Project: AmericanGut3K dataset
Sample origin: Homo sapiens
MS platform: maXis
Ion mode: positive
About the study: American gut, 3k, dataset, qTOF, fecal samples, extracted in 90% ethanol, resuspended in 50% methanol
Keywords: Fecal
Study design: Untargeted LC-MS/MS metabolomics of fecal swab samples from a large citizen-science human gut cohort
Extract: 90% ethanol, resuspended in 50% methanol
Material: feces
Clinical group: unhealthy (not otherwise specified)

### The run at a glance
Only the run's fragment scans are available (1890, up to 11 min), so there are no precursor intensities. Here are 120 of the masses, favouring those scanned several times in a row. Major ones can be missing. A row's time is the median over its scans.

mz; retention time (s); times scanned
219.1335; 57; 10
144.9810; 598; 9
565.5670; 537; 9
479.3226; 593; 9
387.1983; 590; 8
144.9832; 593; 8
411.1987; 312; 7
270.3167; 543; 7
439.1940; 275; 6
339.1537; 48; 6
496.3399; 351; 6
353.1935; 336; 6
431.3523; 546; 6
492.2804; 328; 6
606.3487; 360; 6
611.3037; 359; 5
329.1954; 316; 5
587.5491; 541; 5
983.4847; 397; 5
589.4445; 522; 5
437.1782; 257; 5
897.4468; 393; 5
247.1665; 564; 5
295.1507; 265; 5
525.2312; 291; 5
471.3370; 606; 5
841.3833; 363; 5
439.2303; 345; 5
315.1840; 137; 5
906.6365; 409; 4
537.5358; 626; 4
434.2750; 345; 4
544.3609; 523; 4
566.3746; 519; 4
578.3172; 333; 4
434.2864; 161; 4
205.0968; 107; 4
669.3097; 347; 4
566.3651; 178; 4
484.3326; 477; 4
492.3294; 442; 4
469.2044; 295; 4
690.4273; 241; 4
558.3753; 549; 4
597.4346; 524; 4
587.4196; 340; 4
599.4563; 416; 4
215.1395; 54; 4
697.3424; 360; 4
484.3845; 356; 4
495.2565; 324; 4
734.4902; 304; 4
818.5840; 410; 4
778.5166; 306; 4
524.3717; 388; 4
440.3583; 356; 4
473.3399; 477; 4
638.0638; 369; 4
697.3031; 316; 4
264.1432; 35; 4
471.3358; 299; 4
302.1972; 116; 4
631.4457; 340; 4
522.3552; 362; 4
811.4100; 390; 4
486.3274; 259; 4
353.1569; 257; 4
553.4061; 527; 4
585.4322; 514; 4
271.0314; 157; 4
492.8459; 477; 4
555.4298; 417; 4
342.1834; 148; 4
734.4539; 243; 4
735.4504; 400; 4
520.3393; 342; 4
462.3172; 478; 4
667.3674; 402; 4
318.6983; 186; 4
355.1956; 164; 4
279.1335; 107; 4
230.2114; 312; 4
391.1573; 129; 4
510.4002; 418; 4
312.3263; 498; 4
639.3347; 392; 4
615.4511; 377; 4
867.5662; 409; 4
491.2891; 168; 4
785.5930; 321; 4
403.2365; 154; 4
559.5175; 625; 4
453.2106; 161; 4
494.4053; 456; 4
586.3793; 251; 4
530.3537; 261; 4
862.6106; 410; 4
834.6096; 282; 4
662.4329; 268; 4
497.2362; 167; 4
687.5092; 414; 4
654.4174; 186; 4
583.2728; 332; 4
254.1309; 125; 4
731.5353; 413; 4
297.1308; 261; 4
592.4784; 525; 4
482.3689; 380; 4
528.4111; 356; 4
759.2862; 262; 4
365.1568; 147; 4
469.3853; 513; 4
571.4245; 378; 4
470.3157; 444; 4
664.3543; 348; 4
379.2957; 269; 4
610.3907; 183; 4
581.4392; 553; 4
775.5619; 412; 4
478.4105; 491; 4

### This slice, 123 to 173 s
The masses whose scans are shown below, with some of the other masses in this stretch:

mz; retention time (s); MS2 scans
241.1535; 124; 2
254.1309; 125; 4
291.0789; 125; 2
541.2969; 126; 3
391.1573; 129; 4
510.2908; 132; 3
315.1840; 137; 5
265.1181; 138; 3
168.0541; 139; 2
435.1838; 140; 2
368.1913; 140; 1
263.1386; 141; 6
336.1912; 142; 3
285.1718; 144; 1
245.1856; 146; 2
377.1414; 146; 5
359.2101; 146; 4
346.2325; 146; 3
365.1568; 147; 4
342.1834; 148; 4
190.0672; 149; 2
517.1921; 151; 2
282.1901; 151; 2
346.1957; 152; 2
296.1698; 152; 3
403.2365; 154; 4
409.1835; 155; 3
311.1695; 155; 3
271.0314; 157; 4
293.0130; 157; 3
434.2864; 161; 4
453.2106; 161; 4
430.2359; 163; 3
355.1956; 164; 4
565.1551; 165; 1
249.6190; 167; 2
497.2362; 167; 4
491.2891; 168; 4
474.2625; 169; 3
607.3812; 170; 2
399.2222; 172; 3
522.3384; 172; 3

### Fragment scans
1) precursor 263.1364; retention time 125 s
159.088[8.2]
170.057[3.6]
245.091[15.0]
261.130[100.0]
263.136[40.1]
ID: Ion formula probably C12H20N2NaO3+. Another ion of the same compound would help confirm this.

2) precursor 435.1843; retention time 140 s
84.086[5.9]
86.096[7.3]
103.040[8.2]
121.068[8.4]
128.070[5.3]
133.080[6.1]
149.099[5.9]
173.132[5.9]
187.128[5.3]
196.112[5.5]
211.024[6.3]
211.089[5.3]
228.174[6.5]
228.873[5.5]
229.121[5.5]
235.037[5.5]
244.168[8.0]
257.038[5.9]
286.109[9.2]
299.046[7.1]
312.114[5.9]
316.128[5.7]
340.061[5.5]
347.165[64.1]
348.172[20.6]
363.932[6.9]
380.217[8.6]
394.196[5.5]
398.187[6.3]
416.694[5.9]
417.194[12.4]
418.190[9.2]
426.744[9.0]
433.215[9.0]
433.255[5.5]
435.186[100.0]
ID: Small ions: 173.132 C13H17+, 86.096 C5H12N+. Ranked ion formulas (unconfirmed): C24H27N4O2S+, score 0.09.

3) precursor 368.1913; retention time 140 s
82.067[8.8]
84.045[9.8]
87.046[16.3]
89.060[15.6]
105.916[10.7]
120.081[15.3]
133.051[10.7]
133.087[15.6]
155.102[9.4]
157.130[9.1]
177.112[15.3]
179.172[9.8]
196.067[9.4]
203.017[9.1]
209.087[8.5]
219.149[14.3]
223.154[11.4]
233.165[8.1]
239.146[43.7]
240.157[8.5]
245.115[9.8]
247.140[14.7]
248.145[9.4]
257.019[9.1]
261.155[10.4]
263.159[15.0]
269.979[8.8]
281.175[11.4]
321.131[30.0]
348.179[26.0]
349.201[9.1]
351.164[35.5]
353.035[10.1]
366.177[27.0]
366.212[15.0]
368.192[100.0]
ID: Neutral losses: NH3 to 351.164. Small ions: 120.081 C8H10N+, 84.045 C4H6NO+. Often a marker: 120.081 (phenylalanine immonium), 84.045 (glutamate or glutamine fragment); isomers are possible.

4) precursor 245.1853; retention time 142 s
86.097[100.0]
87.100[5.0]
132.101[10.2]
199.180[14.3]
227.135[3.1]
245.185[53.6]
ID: Likely H-Ile-Leu-OH, CCC(C)C(N)C(=O)NC(CC(C)C)C(=O)O or a close isomer (C12H24N2O3, [M+H]+). Likely class: Carboxylic acids and derivatives.
Annotated peaks:
- 86.097: C5H12N+
- 132.101: C6H14NO2+
- 199.180: C11H23N2O+ loss of CH2O2
- 245.185: C12H25N2O3+ precursor

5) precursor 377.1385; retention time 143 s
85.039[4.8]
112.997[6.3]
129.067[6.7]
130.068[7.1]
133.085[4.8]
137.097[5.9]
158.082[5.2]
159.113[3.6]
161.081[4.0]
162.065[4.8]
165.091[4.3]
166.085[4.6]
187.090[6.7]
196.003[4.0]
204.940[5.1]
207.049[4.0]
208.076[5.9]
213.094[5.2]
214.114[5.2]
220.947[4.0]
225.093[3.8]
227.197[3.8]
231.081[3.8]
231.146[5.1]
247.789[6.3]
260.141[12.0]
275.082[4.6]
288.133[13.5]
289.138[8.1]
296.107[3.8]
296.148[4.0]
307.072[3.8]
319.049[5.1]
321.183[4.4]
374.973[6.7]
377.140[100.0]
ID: Neutral losses: C6H10O4 to 231.081.

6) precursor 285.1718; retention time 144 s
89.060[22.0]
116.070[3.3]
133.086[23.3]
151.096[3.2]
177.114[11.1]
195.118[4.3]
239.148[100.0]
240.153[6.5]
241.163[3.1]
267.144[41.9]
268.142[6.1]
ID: No confident match or formula.

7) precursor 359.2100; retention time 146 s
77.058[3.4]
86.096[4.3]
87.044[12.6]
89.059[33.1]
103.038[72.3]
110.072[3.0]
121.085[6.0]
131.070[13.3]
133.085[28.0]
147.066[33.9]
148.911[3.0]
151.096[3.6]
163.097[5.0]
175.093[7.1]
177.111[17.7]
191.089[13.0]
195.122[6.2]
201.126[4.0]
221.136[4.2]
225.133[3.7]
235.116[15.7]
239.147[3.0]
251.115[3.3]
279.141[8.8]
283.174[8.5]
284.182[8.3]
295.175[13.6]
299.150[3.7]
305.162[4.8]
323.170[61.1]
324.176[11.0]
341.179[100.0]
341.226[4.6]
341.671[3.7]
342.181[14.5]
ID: Reads as magnesium adduct ion (MgC17H35O4S+). A better scan would help confirm this.

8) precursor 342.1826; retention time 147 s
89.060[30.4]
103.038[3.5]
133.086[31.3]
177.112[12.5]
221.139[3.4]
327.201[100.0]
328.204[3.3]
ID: Reads as magnesium adduct ion (MgC18H28N3S+).

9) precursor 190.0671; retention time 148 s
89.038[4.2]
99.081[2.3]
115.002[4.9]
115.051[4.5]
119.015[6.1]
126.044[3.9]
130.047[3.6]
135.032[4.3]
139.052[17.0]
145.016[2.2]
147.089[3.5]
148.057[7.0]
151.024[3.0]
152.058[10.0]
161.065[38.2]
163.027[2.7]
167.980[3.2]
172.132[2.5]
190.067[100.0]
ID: Neutral losses: C2H2O to 148.057. Small ions: 89.038 C7H5+.

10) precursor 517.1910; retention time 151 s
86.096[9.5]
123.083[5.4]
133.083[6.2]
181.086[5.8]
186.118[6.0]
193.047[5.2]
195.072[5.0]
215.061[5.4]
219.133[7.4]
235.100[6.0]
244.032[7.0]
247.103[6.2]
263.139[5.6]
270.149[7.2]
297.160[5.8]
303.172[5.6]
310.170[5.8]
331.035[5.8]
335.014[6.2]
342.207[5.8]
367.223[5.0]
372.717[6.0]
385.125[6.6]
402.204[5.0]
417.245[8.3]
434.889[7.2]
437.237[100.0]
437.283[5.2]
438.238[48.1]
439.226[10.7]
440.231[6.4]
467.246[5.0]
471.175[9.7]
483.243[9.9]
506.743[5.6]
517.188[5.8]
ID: Ion formula probably C18H38NaO13S+. Another ion of the same compound would help confirm this.

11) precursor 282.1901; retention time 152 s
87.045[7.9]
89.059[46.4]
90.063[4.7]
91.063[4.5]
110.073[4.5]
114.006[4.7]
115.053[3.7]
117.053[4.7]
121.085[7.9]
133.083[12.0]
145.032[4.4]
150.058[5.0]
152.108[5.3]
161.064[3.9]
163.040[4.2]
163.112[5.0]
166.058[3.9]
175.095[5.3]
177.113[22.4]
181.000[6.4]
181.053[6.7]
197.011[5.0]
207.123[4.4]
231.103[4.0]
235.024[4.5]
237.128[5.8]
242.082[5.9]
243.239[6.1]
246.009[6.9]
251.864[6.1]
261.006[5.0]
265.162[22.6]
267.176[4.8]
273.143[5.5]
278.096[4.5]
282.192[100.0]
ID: Ion formula probably C12H28NO6+. A better scan would help confirm this.

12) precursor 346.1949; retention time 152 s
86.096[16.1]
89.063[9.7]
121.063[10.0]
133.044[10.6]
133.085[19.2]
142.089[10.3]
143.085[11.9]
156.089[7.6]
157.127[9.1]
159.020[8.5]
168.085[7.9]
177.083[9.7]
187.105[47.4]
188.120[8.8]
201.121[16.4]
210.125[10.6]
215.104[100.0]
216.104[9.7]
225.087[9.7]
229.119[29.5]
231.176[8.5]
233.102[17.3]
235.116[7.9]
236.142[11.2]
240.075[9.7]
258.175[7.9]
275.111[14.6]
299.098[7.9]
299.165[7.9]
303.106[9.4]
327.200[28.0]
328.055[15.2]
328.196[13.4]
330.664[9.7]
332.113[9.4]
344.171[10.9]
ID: Small ions: 143.085 C11H11+, 86.096 C5H12N+. Often a marker: 86.096 (leucine or isoleucine immonium); isomers are possible.

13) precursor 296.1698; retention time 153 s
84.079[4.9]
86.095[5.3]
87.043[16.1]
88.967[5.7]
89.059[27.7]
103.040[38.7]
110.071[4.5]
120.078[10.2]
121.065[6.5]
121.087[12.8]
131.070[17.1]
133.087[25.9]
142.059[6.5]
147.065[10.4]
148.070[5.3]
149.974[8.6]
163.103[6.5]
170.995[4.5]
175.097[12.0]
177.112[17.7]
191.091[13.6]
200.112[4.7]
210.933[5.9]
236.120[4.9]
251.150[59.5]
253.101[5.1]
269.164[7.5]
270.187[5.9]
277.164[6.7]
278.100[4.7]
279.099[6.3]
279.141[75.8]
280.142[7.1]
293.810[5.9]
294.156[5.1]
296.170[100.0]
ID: Ion formula probably C11H23N5NaO3+. This spectrum alone may not be enough to confirm it.
Annotated peaks:
- 87.043: C4H7O2+
- 110.071: C5H8N3+
- 120.078: C6H11NNa+
- 121.065: C8H9O+
- 121.087: C8H11N+•
- 131.070: C6H11O3+
- 142.059: C3H9N3NaO2+
- 147.065: C5H8N4Na+
- 191.091: C7H12N4NaO+
- 200.112: C5H15N5NaO2+ loss of C6H8O
- 279.141: C11H20N4NaO3+ loss of NH3
- 296.170: C11H23N5NaO3+ precursor

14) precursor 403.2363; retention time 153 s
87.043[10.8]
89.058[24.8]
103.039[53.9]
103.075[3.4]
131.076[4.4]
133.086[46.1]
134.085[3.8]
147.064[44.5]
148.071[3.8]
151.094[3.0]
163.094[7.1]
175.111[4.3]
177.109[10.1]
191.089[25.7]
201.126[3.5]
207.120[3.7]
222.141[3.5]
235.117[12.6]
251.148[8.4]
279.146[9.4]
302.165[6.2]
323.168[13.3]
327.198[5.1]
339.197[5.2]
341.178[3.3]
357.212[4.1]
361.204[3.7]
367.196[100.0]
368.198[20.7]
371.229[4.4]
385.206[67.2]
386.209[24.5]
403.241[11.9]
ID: Reads as metal adduct ion.

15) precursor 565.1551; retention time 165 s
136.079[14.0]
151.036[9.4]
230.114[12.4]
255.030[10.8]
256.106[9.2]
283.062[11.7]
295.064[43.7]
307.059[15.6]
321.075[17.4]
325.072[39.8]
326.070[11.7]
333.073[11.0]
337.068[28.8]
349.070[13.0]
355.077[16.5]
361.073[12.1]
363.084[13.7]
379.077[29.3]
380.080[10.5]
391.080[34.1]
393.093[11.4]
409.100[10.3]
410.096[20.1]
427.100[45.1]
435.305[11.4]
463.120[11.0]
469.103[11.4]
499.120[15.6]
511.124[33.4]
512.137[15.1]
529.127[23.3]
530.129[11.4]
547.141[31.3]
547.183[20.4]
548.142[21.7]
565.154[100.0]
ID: Likely Schaftoside, O=c1cc(-c2ccc(O)cc2)oc2c(C3OCC(O)C(O)C3O)c(O)c(C3OC(CO)C(O)C(O)C3O)c(O)c12 or a close isomer (C26H28O14, [M+H]+).

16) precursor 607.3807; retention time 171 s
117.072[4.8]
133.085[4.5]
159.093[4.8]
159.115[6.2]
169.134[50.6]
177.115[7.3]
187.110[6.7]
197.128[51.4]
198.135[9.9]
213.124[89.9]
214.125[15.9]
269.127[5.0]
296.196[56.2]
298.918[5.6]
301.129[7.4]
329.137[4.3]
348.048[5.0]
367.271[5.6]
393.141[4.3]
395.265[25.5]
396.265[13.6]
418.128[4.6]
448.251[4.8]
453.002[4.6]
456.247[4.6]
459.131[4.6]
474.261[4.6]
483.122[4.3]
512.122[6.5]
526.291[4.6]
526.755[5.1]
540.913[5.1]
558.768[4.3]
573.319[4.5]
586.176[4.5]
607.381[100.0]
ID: [M+H]+ of C30H50N6O7; a weak lead is CC(C)C(NC(=O)C1CCCN1)C(=O)NC(C(=O)NC(C(=O)N1CCCC1C(=O)N1CCCC1C(=O)O)C(C)C)C(C)C or something close to it. Likely class: Polypeptides.
Annotated peaks:
- 169.134: C9H17N2O+
- 187.110: C13H15O+
- 197.128: C10H17N2O2+
- 198.135: C8H16N5O+
- 213.124: C10H17N2O3+
- 296.196: C15H26N3O3+
- 393.141: C17H21N4O7+
- 395.265: C20H35N4O4+
- 396.265: C24H34N3O2+
- 607.381: C30H51N6O7+ precursor

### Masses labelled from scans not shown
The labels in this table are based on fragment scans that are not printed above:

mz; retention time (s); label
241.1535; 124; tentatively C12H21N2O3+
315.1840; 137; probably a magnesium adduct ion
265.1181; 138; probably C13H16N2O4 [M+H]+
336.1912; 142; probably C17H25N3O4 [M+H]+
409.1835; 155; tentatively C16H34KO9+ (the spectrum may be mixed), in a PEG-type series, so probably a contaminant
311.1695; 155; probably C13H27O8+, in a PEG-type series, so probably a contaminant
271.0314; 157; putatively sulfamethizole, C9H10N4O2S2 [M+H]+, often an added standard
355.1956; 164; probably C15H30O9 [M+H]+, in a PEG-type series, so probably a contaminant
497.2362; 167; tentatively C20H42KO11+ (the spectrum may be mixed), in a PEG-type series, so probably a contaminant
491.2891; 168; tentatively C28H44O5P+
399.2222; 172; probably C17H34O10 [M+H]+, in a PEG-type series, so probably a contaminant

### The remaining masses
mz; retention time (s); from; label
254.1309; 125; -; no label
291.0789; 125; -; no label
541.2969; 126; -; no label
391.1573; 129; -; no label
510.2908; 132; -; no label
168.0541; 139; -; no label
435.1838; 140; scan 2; no label
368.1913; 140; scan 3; no label
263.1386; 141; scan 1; tentatively C12H20N2NaO3+
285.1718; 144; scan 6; no label
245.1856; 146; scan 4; likely H-Ile-Leu-OH or an isomer, C12H24N2O3 [M+H]+
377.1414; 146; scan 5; no label
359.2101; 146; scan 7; probably a magnesium adduct ion
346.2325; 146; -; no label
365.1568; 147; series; likely a PEG-type polymer or detergent, in a series with steps of C2H4O
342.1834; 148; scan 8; probably a magnesium adduct ion, in a PEG-type series, so probably a contaminant
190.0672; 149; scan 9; no label
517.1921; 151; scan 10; tentatively C18H38NaO13S+
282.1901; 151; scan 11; tentatively C12H28NO6+
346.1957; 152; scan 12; no label
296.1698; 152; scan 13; tentatively C11H23N5NaO3+
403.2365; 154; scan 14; probably a metal adduct ion
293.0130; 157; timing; probably [M+Na]+ of the molecule that gives 271.0314 (putatively sulfamethizole), often an added standard
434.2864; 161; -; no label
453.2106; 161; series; likely a PEG-type polymer or detergent, in a series with steps of C2H4O
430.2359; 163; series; likely a PEG-type polymer or detergent, in a series with steps of C2H4O
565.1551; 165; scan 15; likely Schaftoside or an isomer, C26H28O14 [M+H]+
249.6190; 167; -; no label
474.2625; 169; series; likely a PEG-type polymer or detergent, in a series with steps of C2H4O
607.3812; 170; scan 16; tentatively CC(C)C(NC(=O)C1CCCN1)C(=O)NC(C(=O)NC(C(=O)N1CCCC1C(=O)N1CCCC1C(=O)O)C(C)C)C(C)C or an isomer, C30H50N6O7 [M+H]+
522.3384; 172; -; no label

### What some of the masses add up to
- At 157 s, 2 masses probably come from one molecule, putatively sulfamethizole (C9H10N4O2S2), often an added standard: 271.0314 [M+H]+ and 293.0130 [M+Na]+.